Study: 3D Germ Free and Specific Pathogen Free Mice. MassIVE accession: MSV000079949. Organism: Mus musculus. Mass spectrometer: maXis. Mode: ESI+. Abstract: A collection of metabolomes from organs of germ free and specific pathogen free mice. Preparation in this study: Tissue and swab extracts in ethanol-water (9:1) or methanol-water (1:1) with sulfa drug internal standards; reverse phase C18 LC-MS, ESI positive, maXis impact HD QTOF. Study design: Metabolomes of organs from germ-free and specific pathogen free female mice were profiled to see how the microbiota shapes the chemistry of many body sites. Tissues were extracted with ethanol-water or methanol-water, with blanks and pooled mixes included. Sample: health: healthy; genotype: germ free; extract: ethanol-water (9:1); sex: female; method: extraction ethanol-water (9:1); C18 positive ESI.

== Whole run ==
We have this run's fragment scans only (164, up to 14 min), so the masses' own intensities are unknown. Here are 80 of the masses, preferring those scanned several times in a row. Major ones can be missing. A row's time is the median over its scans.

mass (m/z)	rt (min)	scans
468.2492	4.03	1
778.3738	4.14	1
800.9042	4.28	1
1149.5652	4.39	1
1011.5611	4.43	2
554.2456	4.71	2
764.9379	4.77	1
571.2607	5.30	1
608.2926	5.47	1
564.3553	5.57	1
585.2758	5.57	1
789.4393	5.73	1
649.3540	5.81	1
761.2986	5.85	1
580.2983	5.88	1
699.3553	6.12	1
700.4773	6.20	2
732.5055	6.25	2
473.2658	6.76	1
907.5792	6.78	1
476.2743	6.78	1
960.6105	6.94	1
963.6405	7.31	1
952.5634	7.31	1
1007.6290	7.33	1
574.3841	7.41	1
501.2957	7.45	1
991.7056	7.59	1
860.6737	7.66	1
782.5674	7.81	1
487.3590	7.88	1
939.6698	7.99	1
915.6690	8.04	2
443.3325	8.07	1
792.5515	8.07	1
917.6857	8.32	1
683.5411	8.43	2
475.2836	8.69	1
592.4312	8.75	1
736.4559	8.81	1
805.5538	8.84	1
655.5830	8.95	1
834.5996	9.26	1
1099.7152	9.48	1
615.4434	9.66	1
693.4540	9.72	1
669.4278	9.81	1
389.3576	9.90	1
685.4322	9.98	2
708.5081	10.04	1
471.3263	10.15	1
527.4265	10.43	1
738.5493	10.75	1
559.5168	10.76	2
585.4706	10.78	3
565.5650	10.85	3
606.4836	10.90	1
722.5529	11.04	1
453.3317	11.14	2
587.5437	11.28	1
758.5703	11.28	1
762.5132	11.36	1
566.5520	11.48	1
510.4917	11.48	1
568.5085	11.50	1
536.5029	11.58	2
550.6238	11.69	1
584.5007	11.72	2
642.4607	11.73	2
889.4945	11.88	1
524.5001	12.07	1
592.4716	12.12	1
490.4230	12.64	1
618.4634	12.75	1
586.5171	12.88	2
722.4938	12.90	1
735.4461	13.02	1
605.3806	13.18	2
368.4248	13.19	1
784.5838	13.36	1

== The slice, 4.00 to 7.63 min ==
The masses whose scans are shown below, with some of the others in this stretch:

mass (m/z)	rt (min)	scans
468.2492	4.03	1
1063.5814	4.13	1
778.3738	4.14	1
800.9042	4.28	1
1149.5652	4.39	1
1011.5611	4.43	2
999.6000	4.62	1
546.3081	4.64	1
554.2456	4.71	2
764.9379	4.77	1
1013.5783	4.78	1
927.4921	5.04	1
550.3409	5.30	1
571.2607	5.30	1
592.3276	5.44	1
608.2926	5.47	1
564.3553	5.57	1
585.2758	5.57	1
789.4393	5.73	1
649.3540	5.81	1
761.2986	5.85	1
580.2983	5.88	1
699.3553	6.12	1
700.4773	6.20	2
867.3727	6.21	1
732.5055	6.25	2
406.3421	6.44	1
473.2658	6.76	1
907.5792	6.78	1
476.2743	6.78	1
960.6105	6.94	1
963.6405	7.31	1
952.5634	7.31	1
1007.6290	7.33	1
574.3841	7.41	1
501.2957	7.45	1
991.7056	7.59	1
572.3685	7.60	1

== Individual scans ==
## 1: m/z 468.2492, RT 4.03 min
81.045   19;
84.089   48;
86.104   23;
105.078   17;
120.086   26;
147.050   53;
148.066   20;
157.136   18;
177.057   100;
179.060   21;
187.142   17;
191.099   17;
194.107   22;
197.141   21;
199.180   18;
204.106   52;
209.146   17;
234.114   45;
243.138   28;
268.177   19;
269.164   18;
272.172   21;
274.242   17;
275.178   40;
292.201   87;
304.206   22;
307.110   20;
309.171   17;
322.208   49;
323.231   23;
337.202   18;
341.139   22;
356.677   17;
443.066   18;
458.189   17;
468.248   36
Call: Ion C26H34N3O5+, likely [M+H]+ of C26H33N3O5; structure open.

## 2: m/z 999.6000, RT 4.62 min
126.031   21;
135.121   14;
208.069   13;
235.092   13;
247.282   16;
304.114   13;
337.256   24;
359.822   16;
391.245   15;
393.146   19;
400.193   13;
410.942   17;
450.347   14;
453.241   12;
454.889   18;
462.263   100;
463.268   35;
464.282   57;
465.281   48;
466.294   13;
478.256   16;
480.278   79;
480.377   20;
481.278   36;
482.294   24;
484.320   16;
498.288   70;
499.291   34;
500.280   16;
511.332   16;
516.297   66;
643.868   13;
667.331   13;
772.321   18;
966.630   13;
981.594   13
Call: Tentative composition C52H91N2O12S2+.
Annotated peaks:
981.594 C52H89N2O11S2+ loss of H2O
484.320 C33H42NO2+
466.294 C29H40NO4+
462.263 C29H36NO4+
400.193 C23H30NO3S+
337.256 C21H37OS+
304.114 C20H18NS+
235.092 C8H15N2O6+
126.031 C6H6O3+•

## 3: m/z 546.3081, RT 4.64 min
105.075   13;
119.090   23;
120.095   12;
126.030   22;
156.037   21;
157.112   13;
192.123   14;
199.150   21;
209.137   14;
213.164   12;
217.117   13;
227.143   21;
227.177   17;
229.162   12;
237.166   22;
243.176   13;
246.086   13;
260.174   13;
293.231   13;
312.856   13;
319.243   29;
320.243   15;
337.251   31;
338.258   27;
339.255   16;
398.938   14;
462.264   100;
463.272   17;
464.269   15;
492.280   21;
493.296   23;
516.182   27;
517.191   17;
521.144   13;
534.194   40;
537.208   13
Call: Ion C27H48NO8S+, likely [M+H]+ of C27H47NO8S; structure open.

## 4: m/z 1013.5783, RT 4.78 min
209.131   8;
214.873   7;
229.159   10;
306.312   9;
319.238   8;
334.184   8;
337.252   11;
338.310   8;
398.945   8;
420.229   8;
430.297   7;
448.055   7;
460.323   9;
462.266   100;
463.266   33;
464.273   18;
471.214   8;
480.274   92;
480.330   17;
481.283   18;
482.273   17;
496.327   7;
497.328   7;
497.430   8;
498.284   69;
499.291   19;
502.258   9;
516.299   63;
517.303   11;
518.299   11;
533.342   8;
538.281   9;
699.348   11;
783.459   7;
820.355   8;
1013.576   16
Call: Tentative composition C52H89N2O13S2+. Another ion of the same compound would help confirm this.
Annotated peaks:
1013.576 C52H89N2O13S2+ precursor
497.430 C29H57N2O4+
334.184 C19H28NO2S+
319.238 C19H31N2O2+
229.159 C16H21O+
209.131 C8H21N2O2S+

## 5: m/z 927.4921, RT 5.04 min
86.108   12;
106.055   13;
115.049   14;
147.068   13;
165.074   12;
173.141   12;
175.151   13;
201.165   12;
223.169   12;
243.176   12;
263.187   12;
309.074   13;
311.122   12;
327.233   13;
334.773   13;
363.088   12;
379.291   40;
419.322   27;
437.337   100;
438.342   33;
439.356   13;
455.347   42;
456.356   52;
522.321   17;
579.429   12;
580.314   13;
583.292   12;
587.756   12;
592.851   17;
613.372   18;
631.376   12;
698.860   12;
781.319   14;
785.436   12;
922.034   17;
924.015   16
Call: Composition C47H75O18+; not identified further. A better scan would help confirm this.

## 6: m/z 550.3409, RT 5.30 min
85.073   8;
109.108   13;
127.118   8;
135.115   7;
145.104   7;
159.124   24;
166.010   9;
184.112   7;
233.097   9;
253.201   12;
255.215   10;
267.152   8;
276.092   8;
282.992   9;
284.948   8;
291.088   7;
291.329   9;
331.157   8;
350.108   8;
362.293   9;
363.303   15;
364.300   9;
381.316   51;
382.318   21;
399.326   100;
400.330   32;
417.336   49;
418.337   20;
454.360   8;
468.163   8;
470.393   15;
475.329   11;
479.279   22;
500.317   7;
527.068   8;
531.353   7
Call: Composition C27H52NO8S+; not identified further.

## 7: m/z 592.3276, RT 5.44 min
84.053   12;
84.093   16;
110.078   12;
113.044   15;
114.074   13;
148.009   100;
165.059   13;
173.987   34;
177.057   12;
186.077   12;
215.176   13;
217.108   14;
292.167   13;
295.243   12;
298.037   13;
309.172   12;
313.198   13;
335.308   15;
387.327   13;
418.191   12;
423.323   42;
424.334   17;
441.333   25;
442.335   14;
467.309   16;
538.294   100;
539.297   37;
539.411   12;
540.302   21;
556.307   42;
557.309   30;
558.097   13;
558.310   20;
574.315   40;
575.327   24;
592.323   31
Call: Ion C30H51NNaO7S+, likely [M+Na]+ of C30H51NO7S; structure open. Likely class: Steroids and steroid derivatives.
Annotated peaks:
592.323 C30H51NNaO7S+ precursor
575.327 C30H50NNaO6S+•
574.315 C30H49NNaO6S+ loss of H2O
467.309 C26H45NO4S+•
441.333 C27H46NaO3+
423.323 C27H44NaO2+
418.191 C19H32NO7S+
309.172 C14H29O5S+
217.108 C10H17O5+
165.059 C6H13O3S+

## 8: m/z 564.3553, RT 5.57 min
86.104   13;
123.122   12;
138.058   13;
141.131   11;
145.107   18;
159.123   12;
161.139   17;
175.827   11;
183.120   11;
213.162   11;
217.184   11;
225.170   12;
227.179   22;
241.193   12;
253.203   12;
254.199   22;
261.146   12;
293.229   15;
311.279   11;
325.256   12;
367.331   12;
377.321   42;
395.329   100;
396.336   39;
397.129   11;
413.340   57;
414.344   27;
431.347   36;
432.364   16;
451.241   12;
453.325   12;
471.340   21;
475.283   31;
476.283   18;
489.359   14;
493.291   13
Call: Tentative composition C28H54NO8S+. Another ion of the same compound would help confirm this.

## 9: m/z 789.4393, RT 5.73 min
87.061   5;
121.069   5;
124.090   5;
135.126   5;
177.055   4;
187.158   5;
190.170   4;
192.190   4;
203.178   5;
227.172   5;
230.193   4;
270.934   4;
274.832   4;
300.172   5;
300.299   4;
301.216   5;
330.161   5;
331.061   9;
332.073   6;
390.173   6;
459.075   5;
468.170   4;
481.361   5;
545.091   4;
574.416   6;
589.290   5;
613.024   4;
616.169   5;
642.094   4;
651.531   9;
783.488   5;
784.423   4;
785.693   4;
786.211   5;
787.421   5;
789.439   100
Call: Tentative composition C41H66NaO13+.

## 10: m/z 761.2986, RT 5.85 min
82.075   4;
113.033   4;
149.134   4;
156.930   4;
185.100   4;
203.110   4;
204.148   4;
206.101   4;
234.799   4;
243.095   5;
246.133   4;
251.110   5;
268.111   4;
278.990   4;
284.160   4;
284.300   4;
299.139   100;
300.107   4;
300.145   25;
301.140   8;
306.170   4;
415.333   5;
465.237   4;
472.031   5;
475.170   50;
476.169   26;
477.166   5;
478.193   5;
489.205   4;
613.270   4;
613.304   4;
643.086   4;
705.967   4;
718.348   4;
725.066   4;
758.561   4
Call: Tentatively Bilirubin glucuronide, C=CC1=C(C)C(=Cc2[nH]c(Cc3[nH]c(C=C4NC(=O)C(C)=C4C=C)c(C)c3CCC(=O)O)c(CCC(=O)OC3OC(C(=O)O)C(O)C(O)C3O)c2C)NC1=O or a related isomer (C39H44N4O12, [M+H]+).
Possible structures for C39H44N4O12 [M+H]+ (probability):
Bilirubin glucuronide, C=CC1=C(C)C(=Cc2[nH]c(Cc3[nH]c(C=C4NC(=O)C(C)=C4C=C)c(C)c3CCC(=O)O)c(CCC(=O)OC3OC(C(=O)O)C(O)C(O)C3O)c2C)NC1=O (0.22)
mono(glucosyluronic acid)bilirubin, C=CC1=C(C)C(=Cc2[nH]c(Cc3[nH]c(C=C4NC(=O)C(C)=C4C=C)c(C)c3CCC(=O)OC3OC(C(=O)O)C(O)C(O)C3O)c(CCC(=O)O)c2C)NC1=O (0.21)
C=CC1=C(C)C(=Cc2[nH]c(Cc3[nH]c(C=C4NC(=O)C(C)=C4C=C)c(C)c3CCC(=O)O)c(CCC(=O)OC3C(O)C(O)OC(C(=O)O)C3O)c2C)NC1=O (0.03)
C=CC1=C(C)C(=Cc2[nH]c(Cc3[nH]c(C=C4NC(=O)C(C)=C4C=C)c(C)c3CCC(=O)O)c(CCC(=O)OC3C(O)OC(C(=O)O)C(O)C3O)c2C)NC1=O (0.03)
not listed (0.51)
Annotated peaks:
478.193 C20H32NO12+
477.166 C26H25N2O7+
475.170 C23H27N2O9+
306.170 C17H24NO4+
300.145 C14H22NO6+
300.107 C13H18NO7+
299.139 C17H19N2O3+
284.160 C13H22N3O4+

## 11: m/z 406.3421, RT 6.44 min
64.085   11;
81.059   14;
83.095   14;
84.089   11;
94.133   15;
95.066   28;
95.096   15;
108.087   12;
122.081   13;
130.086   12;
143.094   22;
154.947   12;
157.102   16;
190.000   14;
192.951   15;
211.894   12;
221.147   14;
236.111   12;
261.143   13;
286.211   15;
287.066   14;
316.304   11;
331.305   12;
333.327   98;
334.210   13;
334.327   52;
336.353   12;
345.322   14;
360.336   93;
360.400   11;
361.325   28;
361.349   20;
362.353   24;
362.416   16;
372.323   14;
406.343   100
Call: Tentative composition C24H44N3O2+. Much of the strong signal is not assigned to this ion.

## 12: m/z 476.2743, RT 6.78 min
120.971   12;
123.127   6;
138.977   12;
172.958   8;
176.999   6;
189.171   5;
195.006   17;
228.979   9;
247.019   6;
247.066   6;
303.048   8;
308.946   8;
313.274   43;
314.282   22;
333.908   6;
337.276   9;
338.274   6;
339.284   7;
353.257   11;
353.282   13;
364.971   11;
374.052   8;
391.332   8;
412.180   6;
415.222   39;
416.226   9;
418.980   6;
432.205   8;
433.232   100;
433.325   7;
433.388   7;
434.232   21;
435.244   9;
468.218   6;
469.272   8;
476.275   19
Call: Probably LPE 16:0, C21H44NO7P, as [M+Na]+.
Annotated peaks:
476.275 C21H44NNaO7P+ precursor
433.232 C19H39NaO7P+ loss of C2H5N
415.222 C19H37NaO6P+ loss of C2H7NO
353.282 C18H42O4P+
313.274 C19H37O3+

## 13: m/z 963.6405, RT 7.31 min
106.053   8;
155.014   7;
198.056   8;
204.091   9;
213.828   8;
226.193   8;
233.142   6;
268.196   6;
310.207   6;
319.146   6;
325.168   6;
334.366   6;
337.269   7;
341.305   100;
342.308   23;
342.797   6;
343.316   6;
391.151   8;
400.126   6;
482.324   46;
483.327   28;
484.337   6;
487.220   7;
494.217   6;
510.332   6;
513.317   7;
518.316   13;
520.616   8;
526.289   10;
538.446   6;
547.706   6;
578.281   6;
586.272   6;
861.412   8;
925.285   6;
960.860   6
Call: Tentative composition C46H97N2O14P2+. A better scan would help confirm this.
Annotated peaks:
586.272 C21H50NO13P2+
538.446 C32H60NO5+
341.305 C21H41O3+
337.269 C16H37N2O5+
204.091 C5H20NO3P2+

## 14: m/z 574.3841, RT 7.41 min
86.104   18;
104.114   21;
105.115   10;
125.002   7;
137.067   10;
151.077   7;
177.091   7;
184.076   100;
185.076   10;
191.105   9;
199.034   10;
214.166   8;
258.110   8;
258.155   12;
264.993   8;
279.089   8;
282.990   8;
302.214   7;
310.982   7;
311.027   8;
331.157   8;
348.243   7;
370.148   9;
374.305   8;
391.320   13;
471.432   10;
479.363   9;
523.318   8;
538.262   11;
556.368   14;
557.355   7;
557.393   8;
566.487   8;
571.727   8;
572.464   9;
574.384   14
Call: A weak lead: LPC 22:3, C30H56NO7P, [M+H]+.
Annotated peaks:
574.384 C30H57NO7P+ precursor
479.363 C29H52O3P+ loss of CH5NO4
391.320 C25H43O3+
374.305 C24H40NO2+
258.110 C8H21NO6P+
191.105 C12H15O2+
184.076 C12H10NO+
177.091 C11H13O2+

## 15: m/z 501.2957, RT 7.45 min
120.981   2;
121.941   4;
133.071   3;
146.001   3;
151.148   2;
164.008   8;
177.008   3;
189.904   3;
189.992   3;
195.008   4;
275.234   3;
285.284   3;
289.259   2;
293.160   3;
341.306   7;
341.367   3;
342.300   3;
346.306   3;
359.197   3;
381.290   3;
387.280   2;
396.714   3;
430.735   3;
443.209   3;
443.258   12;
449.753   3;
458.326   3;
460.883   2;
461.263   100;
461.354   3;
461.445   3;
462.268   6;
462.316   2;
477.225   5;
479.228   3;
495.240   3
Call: Tentative composition C24H47NaO7P+. Another ion of the same compound would help confirm this.
Annotated peaks:
341.306 C21H41O3+

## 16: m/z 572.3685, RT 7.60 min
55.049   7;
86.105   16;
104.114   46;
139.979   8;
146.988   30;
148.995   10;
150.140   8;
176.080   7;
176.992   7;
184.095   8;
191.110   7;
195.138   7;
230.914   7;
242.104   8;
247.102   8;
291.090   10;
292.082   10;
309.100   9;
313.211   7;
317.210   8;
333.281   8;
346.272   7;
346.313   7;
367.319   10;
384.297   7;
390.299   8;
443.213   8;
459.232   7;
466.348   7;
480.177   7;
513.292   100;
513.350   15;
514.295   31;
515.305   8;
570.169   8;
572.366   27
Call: A weak lead: LPC 20:1 or its isomer PC O-20:1, C28H56NO7P, [M+Na]+.
Annotated peaks:
572.366 C28H56NNaO7P+ precursor
513.292 C25H47NaO7P+ loss of C3H9N
390.299 C22H41NNaO3+
346.272 C20H37NNaO2+
195.138 C12H19O2+
184.095 C7H15NNaO3+
176.992 C3H7NaO5P+

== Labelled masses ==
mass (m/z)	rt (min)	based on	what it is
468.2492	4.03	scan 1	probably C26H33N3O5 [M+H]+
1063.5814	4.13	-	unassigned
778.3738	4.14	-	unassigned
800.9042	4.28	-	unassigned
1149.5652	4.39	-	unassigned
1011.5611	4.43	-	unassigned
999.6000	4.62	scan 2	tentatively C52H91N2O12S2+
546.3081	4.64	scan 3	probably C27H47NO8S [M+H]+
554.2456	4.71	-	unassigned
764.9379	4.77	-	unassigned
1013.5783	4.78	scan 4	tentatively C52H89N2O13S2+
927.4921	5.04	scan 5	probably C47H75O18+
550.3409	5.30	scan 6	probably C27H52NO8S+
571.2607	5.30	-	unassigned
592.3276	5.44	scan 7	probably C30H51NO7S [M+Na]+
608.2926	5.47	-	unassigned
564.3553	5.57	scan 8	tentatively C28H54NO8S+
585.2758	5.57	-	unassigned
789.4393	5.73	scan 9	tentatively C41H66NaO13+
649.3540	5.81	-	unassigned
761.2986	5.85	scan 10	tentatively Bilirubin glucuronide or an isomer, C39H44N4O12 [M+H]+
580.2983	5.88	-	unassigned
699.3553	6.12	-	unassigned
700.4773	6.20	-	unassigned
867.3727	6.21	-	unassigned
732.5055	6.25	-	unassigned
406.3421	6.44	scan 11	tentatively C24H44N3O2+ (the spectrum may be mixed)
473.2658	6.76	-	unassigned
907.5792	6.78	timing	probably [2M+H]+ of the molecule that gives 476.2743 (likely LPE 16:0)
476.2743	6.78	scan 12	likely LPE 16:0, C21H44NO7P [M+Na]+
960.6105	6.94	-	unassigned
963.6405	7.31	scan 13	tentatively C46H97N2O14P2+
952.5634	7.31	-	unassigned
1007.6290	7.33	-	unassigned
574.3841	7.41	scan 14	tentatively LPC 22:3, C30H56NO7P [M+H]+
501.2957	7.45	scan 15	tentatively C24H47NaO7P+
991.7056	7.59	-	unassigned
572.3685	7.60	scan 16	tentatively LPC 20:1 or its isomer PC O-20:1, C28H56NO7P [M+Na]+

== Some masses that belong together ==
- At 6.78 min, 2 masses probably come from one molecule, likely LPE 16:0 (C21H44NO7P): 476.2743 [M+Na]+ and 907.5792 [2M+H]+.